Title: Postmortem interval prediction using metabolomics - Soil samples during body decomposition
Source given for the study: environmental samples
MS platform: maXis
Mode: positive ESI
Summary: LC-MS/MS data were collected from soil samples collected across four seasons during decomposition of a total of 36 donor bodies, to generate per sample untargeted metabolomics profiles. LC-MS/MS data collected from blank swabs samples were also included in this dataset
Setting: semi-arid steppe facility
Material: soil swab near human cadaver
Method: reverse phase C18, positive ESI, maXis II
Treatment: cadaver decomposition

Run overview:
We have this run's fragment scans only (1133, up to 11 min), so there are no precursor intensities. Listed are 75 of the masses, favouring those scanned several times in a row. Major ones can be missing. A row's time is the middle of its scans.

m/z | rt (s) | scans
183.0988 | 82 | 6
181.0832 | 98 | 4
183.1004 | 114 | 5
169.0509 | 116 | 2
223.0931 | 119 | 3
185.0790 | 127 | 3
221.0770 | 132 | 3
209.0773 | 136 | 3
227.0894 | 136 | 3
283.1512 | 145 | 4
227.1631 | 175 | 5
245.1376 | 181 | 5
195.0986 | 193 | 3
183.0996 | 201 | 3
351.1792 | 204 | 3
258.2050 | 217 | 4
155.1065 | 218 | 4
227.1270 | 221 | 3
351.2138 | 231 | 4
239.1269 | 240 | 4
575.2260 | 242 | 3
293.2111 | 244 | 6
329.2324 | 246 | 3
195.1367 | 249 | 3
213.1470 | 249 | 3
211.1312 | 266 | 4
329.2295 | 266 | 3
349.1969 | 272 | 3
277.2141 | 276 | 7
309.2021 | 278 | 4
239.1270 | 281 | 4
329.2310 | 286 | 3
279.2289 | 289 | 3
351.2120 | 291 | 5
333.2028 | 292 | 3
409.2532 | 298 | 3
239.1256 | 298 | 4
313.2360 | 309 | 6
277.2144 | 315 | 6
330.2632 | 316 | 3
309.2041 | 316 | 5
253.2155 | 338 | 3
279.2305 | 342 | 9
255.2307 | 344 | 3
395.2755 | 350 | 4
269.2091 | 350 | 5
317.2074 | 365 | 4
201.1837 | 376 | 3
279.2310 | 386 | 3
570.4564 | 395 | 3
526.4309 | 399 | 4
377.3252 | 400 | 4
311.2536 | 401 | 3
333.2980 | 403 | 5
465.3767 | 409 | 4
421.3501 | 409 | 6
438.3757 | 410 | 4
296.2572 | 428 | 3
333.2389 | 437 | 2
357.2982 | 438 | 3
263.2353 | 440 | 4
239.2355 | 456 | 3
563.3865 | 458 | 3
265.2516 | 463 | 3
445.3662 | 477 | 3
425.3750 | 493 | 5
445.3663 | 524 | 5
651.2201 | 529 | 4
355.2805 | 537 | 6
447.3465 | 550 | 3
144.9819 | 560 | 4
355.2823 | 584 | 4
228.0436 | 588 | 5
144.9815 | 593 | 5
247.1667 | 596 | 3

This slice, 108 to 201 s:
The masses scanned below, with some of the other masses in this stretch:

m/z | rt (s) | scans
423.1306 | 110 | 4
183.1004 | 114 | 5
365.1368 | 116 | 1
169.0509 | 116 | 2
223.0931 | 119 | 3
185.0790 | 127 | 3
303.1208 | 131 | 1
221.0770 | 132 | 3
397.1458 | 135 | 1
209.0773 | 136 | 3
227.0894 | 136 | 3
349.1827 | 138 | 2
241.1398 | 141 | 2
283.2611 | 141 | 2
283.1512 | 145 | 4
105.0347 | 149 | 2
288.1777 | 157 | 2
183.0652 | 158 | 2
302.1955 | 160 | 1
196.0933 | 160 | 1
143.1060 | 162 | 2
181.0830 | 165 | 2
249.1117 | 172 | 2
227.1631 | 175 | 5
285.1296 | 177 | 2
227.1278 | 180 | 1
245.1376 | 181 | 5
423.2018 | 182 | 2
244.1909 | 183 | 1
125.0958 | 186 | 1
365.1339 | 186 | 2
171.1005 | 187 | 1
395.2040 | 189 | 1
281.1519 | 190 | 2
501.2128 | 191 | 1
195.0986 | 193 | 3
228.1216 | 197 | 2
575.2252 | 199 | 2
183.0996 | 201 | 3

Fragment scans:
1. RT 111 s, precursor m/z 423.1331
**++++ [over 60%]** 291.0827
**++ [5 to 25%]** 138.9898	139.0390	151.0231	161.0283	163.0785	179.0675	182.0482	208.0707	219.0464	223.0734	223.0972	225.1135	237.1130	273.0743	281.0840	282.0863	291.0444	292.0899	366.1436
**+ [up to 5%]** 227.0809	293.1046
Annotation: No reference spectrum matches. Tentative formulas, best first: C18H23N4O6S+, score 0.09.

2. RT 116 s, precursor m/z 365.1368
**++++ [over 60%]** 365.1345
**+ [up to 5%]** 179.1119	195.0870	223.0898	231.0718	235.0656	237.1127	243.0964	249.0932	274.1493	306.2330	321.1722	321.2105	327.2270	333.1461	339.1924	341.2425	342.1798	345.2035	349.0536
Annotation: The ion is C20H22NaO5+. Another ion of the same compound would help confirm this.

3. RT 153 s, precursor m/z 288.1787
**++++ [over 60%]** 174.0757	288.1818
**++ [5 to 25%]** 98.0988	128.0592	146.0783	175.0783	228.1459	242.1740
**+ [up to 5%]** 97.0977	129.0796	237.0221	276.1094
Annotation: C14H26NO5+; most likely C14H25NO5 as [M+H]+. No structure assigned. Likely class: Carboxylic acids and derivatives. This scan alone may not settle the call.
Peak assignments: 288.1818 C14H26NO5+ precursor; 242.1740 C13H24NO3+ (CH2O2 lost); 174.0757 C7H12NO4+

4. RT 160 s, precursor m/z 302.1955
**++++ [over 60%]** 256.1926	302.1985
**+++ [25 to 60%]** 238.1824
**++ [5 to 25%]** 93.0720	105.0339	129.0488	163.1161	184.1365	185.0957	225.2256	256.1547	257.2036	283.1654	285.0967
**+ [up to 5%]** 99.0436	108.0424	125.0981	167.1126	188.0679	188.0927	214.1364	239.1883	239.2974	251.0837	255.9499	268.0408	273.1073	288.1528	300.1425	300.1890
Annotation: Tentative composition C15H28NO5+.
Peak assignments: 302.1985 C15H28NO5+ precursor; 256.1926 C14H26NO3+ (CH2O2 lost); 256.1547 C13H22NO4+ (C2H6O lost); 238.1824 C14H24NO2+ (CH2O2 + H2O lost); 188.0927 C8H14NO4+; 185.0957 C13H13O+; 105.0339 C7H5O+; 99.0436 C5H7O2+

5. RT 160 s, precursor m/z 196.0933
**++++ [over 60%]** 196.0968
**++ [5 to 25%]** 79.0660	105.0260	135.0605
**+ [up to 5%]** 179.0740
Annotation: Tentative composition C8H15NNaO3+. Another ion of the same compound would help confirm this.

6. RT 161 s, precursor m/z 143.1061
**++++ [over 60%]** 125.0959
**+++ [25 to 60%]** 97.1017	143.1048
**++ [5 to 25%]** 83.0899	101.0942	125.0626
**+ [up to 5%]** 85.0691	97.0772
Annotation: Tentative composition C8H15O2+.
Candidates for C8H14O2 [M+H]+, with the chance of each: gamma-Octanolactone, CCCCC1CCC(=O)O1 (0.11); CCCC1CCCC(=O)O1 (0.06); none of these (0.83)
Peak assignments: 143.1048 C8H15O2+ precursor; 125.0959 C8H13O+ (H2O lost); 101.0942 C6H13O+ (C2H2O lost); 97.1017 C7H13+ (CH2O2 lost)

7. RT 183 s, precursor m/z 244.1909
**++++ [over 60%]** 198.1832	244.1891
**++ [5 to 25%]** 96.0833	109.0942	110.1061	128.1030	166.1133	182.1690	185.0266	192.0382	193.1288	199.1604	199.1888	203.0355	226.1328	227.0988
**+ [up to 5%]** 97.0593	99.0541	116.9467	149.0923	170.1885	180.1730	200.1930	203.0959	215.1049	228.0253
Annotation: C13H26NO3+; most likely C13H25NO3 as [M+H]+. No structure assigned.
Peak assignments: 244.1891 C13H26NO3+ precursor; 198.1832 C12H24NO+ (CH2O2 lost); 180.1730 C12H22N+ (CH2O2 + H2O lost); 170.1885 C11H24N+ (C2H2O3 lost)

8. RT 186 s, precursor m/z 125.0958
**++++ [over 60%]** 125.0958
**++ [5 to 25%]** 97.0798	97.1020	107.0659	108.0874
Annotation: C8H13O+; most likely C8H12O as [M+H]+. No structure assigned.

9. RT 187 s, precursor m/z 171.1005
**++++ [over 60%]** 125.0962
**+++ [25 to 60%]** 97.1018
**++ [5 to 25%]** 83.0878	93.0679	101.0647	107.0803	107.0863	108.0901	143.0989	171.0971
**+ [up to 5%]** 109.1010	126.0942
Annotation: C9H15O3+; most likely C9H14O3 as [M+H]+. No structure assigned. This scan alone may not settle the call.
Peak assignments: 125.0962 C8H13O+ (CH2O2 lost); 109.1010 C8H13+ (CH2O3 lost); 107.0863 C8H11+ (CH2O2 + H2O lost); 97.1018 C7H13+ (C2H2O3 lost)

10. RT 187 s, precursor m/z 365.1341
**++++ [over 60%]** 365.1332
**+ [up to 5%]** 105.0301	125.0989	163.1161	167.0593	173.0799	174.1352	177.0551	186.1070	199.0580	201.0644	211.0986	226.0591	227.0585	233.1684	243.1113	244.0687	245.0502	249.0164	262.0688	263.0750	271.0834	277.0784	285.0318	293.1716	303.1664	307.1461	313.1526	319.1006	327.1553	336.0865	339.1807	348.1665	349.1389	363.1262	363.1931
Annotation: The ion is C20H22NaO5+. Another ion of the same compound would help confirm this.

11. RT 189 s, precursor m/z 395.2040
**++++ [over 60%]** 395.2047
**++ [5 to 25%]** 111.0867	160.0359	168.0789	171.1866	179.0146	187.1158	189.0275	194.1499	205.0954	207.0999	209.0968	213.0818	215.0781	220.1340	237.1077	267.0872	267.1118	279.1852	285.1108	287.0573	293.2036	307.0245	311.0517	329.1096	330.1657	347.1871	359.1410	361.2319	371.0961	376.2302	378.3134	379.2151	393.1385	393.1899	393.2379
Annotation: The ion is C19H32NaO7+. Another ion of the same compound would help confirm this.

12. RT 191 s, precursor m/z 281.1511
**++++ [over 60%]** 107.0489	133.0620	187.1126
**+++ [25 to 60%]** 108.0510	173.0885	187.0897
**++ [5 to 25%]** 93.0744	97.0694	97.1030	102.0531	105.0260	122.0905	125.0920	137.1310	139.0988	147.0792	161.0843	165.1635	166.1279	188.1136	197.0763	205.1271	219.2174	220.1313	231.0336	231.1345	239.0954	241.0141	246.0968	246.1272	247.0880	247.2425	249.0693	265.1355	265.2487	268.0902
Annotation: Tentative composition C19H21O2+. This scan alone may not settle the call. Much of the strong signal is not assigned to this ion.

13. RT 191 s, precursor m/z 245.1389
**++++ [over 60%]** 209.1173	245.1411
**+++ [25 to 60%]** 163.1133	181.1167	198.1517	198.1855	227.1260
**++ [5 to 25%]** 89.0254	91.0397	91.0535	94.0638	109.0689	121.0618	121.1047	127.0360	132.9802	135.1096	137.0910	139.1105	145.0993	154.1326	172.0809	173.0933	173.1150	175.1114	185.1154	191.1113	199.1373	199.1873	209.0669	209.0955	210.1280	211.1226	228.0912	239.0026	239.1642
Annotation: Tentative composition C12H21O5+.

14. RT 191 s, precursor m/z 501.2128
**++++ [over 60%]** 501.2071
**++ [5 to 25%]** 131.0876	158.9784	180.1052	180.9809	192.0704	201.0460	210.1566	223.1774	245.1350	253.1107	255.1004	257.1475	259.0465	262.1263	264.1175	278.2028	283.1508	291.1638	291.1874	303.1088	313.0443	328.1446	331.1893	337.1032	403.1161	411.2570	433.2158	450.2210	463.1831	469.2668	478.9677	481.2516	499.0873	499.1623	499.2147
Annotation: Tentative composition C25H34NaO9+. Another ion of the same compound would help confirm this.

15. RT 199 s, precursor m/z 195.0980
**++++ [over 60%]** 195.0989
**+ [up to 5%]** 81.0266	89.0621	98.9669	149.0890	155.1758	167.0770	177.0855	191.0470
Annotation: The ion is C9H16NaO3+. Another ion of the same compound would help confirm this.

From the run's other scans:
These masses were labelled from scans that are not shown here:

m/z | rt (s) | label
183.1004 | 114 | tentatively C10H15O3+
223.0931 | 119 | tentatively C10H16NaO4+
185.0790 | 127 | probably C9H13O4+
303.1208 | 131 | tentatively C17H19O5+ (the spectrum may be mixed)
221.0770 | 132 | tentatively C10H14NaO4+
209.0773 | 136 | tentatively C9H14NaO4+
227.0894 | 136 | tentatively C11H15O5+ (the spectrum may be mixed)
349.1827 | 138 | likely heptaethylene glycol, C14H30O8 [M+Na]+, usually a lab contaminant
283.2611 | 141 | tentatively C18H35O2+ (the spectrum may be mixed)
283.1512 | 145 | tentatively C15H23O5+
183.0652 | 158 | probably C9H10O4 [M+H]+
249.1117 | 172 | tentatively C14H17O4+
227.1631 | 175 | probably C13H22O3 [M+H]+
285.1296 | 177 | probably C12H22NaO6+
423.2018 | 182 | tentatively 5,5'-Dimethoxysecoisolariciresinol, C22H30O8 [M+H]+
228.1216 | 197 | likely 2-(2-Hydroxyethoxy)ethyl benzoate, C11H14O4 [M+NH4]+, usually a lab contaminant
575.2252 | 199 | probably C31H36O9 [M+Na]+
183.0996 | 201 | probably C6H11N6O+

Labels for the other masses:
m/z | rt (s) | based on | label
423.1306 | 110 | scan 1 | unlabelled
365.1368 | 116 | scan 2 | probably C20H22NaO5+
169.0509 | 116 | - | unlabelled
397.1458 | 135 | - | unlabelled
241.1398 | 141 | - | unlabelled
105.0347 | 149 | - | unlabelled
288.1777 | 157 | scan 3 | probably C14H25NO5 [M+H]+
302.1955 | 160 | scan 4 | tentatively C15H28NO5+
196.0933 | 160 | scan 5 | tentatively C8H15NNaO3+
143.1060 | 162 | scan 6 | tentatively C8H15O2+
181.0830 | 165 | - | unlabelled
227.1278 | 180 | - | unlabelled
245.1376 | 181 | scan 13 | tentatively C12H21O5+
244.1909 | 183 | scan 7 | probably C13H25NO3 [M+H]+
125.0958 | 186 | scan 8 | probably C8H12O [M+H]+
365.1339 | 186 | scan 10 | probably C20H22NaO5+
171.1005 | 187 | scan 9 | probably C9H14O3 [M+H]+
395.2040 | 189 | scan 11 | probably C19H32NaO7+
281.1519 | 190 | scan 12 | tentatively C19H21O2+ (the spectrum may be mixed)
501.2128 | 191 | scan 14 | tentatively C25H34NaO9+
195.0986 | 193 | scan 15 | probably C9H16NaO3+